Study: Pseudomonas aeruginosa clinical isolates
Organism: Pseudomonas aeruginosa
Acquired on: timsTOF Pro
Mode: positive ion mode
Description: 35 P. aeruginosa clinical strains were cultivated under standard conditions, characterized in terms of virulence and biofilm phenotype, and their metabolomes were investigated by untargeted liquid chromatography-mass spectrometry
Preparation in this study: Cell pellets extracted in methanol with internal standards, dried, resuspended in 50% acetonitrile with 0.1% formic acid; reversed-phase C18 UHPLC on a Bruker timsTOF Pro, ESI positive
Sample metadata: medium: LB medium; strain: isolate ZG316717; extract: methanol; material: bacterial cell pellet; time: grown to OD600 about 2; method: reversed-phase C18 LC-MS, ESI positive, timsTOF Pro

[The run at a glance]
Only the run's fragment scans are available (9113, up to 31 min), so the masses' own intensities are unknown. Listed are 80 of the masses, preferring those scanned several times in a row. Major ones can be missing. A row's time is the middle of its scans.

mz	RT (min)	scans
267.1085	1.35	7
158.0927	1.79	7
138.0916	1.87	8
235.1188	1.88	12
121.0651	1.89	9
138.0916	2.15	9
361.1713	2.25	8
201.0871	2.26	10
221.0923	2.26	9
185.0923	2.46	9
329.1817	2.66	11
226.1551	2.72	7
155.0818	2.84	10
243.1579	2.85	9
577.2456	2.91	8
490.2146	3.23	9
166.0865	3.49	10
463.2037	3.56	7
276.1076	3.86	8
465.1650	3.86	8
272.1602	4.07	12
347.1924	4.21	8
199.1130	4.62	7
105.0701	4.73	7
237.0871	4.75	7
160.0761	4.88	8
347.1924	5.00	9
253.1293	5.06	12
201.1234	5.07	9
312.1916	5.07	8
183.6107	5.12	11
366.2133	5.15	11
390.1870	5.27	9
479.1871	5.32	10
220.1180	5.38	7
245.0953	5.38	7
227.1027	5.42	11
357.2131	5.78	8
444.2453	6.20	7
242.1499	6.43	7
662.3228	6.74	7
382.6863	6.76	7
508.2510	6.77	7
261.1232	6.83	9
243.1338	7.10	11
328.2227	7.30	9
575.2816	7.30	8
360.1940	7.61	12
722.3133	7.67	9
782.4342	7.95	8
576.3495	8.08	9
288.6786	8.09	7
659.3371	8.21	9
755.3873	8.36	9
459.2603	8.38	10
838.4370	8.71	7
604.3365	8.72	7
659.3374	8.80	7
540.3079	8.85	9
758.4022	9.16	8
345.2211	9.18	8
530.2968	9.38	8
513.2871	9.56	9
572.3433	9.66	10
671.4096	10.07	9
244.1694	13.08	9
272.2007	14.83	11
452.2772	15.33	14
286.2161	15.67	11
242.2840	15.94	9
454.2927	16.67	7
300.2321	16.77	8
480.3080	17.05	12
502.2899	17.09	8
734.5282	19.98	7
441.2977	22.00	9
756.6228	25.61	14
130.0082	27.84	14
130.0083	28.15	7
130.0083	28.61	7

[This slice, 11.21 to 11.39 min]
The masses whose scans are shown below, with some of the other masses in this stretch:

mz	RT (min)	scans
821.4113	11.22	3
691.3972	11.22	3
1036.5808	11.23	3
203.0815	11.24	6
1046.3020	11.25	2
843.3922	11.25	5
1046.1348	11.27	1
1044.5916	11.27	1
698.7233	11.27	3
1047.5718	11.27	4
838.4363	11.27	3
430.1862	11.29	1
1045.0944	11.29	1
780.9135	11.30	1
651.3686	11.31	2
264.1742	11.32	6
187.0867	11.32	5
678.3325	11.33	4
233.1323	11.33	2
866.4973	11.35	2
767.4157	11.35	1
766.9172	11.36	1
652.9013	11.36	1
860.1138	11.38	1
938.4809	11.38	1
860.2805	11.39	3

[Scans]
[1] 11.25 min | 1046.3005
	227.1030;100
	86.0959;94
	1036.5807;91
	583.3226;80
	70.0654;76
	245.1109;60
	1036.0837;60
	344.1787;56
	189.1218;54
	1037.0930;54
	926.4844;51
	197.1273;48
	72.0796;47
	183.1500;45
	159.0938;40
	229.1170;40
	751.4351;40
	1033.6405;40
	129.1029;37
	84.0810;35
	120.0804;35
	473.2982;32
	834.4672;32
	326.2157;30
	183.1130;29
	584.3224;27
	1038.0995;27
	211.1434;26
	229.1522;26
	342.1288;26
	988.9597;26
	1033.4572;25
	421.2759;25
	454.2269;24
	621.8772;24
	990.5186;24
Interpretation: By mass alone: 129.1029 C6H13N2O+, 120.0804 C8H10N+, 86.0959 C5H12N+, 84.0810 C5H10N+, 70.0654 C4H8N+. Possible markers: 120.0804 (phenylalanine immonium), 86.0959 (leucine or isoleucine immonium), 84.0810 (lysine or pipecolate immonium).

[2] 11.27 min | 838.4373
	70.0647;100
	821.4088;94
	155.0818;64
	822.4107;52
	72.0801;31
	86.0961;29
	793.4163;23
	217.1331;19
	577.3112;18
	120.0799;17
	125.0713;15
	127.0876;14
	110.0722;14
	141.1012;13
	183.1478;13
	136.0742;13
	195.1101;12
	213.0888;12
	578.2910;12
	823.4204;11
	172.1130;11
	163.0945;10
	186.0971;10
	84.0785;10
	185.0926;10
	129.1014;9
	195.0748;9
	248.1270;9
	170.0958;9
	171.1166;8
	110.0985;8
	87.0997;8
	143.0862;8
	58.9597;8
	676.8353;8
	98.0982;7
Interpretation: Neutral losses: NH3 to 821.4088, CH3NO to 793.4163. By mass alone: 172.1130 C12H14N+, 171.1166 C13H15+, 170.0958 C12H12N+, 155.0818 C7H11N2O2+, 143.0862 C11H11+, 125.0713 C6H9N2O+, 86.0961 C5H12N+, 72.0801 C4H10N+, 70.0647 C4H8N+. Possible markers: 86.0961 (leucine or isoleucine immonium), 70.0647 (proline immonium).

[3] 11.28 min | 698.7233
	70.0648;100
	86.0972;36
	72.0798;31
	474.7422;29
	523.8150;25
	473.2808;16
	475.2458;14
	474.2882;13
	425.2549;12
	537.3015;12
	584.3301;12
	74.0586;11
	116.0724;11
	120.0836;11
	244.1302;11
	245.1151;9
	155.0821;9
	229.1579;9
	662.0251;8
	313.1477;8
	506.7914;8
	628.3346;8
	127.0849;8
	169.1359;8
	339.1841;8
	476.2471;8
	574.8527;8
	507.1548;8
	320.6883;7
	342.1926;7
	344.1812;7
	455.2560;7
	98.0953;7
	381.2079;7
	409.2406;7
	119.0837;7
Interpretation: By mass alone: 86.0972 C5H12N+, 70.0648 C4H8N+. Possible markers: 86.0972 (leucine or isoleucine immonium), 70.0648 (proline immonium).

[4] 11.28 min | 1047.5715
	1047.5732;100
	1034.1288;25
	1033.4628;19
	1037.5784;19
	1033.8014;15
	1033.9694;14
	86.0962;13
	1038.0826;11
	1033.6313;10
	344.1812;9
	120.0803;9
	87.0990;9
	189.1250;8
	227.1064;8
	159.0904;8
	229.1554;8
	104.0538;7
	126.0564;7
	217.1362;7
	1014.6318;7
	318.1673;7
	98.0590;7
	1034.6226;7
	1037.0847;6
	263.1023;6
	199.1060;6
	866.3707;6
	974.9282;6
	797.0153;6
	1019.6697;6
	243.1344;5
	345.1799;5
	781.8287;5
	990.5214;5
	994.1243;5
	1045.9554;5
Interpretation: By mass alone: 120.0803 C8H10N+, 86.0962 C5H12N+. Possible markers: 120.0803 (phenylalanine immonium), 86.0962 (leucine or isoleucine immonium).

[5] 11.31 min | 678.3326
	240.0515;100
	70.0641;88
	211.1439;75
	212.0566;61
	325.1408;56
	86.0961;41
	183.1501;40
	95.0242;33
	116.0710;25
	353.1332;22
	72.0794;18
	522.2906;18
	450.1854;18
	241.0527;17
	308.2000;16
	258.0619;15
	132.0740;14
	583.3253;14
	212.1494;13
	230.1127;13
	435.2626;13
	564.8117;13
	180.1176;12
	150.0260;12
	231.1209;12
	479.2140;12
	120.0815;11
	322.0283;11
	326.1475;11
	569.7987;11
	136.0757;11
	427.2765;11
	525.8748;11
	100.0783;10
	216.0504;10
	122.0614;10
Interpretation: By mass alone: 120.0815 C8H10N+, 116.0710 C5H10NO2+, 95.0242 C4H3N2O+, 86.0961 C5H12N+. Possible markers: 86.0961 (leucine or isoleucine immonium).

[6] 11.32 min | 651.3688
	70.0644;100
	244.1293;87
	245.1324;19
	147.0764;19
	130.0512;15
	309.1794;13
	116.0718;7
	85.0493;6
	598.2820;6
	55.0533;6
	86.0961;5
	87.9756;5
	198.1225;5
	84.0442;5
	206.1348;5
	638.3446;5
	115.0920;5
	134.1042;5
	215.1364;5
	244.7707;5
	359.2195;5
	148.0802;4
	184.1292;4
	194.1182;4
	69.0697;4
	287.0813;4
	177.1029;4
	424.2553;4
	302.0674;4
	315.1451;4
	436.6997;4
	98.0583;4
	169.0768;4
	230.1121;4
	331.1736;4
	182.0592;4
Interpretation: Best ion formula, uncertain: C31H51N6O9+. This scan alone may not settle the call.
Peaks:
- 287.0813 C18H11N2O2+
- 244.1293 C10H18N3O4+
- 194.1182 C11H16NO2+
- 177.1029 C10H13N2O+
- 147.0764 C5H11N2O3+
- 86.0961 C5H12N+
- 84.0442 C4H6NO+
- 70.0644 C4H8N+
- 69.0697 C5H9+
- 55.0533 C4H7+

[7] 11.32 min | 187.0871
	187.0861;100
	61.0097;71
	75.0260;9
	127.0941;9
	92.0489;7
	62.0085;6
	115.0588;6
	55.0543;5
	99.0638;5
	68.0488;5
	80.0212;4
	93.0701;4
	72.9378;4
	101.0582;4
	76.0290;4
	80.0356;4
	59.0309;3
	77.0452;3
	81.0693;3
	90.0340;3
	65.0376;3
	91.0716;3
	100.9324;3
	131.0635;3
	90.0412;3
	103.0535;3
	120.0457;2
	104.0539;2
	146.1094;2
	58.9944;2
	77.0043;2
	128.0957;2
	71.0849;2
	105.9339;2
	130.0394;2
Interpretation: Best ion formula, uncertain: C11H11N2O+. This scan alone may not settle the call.

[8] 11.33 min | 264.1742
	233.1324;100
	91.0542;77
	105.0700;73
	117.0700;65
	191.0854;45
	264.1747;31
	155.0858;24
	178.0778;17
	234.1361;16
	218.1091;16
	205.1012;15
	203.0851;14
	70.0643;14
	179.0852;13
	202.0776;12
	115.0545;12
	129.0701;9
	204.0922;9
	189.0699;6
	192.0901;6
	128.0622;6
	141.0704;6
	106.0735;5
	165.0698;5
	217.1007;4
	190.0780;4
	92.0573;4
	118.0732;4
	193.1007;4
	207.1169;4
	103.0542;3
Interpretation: [M+H]+ of C19H21N, probably Nortriptyline, CNCCC=C1c2ccccc2CCc2ccccc21. Class: Dibenzocycloheptenes.
Structure candidates for C19H21N [M+H]+, most likely first:
- 73% Nortriptyline, CNCCC=C1c2ccccc2CCc2ccccc21
- 27% something else
Peaks:
- 264.1747 C19H22N+ (precursor)
- 233.1324 C18H17+
- 218.1091 C17H14+•
- 205.1012 C16H13+ from *C=C1c2ccccc2CCc2ccccc21
- 191.0854 C15H11+
- 179.0852 C14H11+
- 178.0778 C14H10+•
- 165.0698 C13H9+
- 155.0858 C12H11+
- 141.0704 C11H9+
- 129.0701 C10H9+
- 117.0700 C9H9+
- 115.0545 C9H7+
- 105.0700 C8H9+
- 91.0542 C7H7+ benzyl/tropylium
- 70.0643 C4H8N+

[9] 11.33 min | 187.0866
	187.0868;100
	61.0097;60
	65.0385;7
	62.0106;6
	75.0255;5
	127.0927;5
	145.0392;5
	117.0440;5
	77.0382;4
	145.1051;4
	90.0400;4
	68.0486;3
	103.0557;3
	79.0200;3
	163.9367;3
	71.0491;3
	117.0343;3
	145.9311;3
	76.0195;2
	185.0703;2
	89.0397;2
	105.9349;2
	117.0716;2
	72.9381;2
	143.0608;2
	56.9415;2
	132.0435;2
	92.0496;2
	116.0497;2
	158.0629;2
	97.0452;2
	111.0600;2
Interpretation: Best ion formula, uncertain: C11H11N2O+.

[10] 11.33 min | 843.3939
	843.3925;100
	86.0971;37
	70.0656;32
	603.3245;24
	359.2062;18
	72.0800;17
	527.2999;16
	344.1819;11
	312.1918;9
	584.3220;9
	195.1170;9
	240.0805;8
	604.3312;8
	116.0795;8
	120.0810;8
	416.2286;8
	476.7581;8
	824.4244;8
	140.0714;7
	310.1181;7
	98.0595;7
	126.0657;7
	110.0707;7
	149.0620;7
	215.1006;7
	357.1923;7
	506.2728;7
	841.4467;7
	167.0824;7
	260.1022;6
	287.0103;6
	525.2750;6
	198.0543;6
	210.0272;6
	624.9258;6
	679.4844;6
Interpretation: By mass alone: 140.0714 C7H10NO2+, 126.0657 C5H8N3O+, 120.0810 C8H10N+, 110.0707 C5H8N3+, 86.0971 C5H12N+, 72.0800 C4H10N+, 70.0656 C4H8N+. Possible markers: 120.0810 (phenylalanine immonium), 110.0707 (histidine immonium), 86.0971 (leucine or isoleucine immonium).

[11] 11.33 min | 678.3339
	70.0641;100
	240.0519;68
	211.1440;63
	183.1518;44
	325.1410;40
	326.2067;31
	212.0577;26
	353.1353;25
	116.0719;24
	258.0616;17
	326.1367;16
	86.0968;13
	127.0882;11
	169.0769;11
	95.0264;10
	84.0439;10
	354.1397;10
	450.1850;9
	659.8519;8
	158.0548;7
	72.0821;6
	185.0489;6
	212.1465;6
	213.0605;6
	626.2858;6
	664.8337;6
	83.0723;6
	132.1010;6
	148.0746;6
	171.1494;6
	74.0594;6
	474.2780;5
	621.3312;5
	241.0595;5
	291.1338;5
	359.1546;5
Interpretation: By mass alone: 171.1494 C9H19N2O+, 86.0968 C5H12N+, 84.0439 C4H6NO+, 74.0594 C3H8NO+.

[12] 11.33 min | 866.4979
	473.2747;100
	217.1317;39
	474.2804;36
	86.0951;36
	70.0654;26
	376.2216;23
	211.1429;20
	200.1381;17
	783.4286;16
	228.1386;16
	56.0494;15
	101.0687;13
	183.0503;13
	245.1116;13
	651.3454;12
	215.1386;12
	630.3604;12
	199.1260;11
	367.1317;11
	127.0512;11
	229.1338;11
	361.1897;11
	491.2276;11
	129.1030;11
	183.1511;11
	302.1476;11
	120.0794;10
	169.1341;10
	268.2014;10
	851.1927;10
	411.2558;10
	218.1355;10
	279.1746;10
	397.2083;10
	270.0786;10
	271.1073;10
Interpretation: By mass alone: 169.1341 C9H17N2O+, 129.1030 C6H13N2O+, 70.0654 C4H8N+, 56.0494 C3H6N+. Possible markers: 70.0654 (proline immonium).

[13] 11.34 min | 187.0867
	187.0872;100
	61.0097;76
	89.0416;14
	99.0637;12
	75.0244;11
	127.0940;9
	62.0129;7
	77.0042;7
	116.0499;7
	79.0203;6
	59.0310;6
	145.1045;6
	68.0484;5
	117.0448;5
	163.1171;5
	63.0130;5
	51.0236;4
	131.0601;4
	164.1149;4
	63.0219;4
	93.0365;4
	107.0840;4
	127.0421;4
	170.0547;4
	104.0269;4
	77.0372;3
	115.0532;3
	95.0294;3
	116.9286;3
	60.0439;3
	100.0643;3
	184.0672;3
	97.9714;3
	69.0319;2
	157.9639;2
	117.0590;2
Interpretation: Best ion formula, uncertain: C11H11N2O+.

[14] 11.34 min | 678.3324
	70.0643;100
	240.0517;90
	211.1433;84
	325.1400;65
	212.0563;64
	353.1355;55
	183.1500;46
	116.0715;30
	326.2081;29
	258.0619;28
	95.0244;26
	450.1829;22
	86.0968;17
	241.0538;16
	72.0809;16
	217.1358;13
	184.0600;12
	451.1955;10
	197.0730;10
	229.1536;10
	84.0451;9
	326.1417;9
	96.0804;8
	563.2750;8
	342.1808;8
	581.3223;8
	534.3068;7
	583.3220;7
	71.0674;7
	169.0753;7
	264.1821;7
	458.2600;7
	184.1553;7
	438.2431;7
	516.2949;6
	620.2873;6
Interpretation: By mass alone: 116.0715 C5H10NO2+, 96.0804 C6H10N+, 95.0244 C4H3N2O+, 86.0968 C5H12N+, 84.0451 C4H6NO+, 72.0809 C4H10N+, 70.0643 C4H8N+. Possible markers: 86.0968 (leucine or isoleucine immonium), 70.0643 (proline immonium).

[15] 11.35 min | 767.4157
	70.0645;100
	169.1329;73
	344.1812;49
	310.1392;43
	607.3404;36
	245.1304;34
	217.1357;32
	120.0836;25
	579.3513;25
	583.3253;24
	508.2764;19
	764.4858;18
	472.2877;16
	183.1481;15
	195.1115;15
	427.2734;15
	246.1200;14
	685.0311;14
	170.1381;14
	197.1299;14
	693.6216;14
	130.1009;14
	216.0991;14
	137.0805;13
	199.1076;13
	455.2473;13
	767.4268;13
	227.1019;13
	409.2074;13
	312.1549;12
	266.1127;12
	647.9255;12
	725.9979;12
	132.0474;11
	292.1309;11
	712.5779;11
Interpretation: By mass alone: 70.0645 C4H8N+. Possible markers: 70.0645 (proline immonium).

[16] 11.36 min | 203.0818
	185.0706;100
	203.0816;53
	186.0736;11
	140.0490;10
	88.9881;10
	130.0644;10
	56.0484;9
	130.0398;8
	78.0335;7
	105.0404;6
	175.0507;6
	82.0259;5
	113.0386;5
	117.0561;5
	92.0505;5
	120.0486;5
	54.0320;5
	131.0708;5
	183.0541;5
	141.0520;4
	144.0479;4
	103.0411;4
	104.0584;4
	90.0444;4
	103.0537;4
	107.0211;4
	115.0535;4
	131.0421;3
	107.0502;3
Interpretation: [M+H]+ of C11H10N2O2; best candidate, uncertain: Vasicinone, O=c1c2ccccc2nc2n1CCC2O.
Structure candidates for C11H10N2O2 [M+H]+, most likely first:
- 58% Vasicinone, O=c1c2ccccc2nc2n1CCC2O
- 42% something else
Peaks:
- 203.0816 C11H11N2O2+ (precursor)
- 185.0706 C11H9N2O+
- 175.0507 C9H7N2O2+
- 140.0490 C10H6N+
- 130.0644 C9H8N+
- 113.0386 C9H5+
- 78.0335 C5H4N+

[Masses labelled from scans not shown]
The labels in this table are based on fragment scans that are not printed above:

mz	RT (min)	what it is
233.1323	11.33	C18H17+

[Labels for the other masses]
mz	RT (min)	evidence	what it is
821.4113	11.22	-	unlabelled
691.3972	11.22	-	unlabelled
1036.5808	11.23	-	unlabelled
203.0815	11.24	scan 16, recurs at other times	tentatively Vasicinone, C11H10N2O2 [M+H]+ (perhaps background, or a peak's tail)
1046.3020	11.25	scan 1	unlabelled
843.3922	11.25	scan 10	unlabelled
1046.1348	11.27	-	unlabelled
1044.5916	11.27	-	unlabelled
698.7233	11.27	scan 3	unlabelled
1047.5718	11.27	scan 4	unlabelled
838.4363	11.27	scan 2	unlabelled
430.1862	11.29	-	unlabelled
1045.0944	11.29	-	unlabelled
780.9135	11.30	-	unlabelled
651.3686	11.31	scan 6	tentatively C31H51N6O9+
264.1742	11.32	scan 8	likely Nortriptyline, C19H21N [M+H]+
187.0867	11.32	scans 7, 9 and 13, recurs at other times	tentatively C11H11N2O+ (perhaps background, or a peak's tail)
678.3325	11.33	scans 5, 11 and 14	unlabelled
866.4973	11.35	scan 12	unlabelled
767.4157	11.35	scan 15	unlabelled
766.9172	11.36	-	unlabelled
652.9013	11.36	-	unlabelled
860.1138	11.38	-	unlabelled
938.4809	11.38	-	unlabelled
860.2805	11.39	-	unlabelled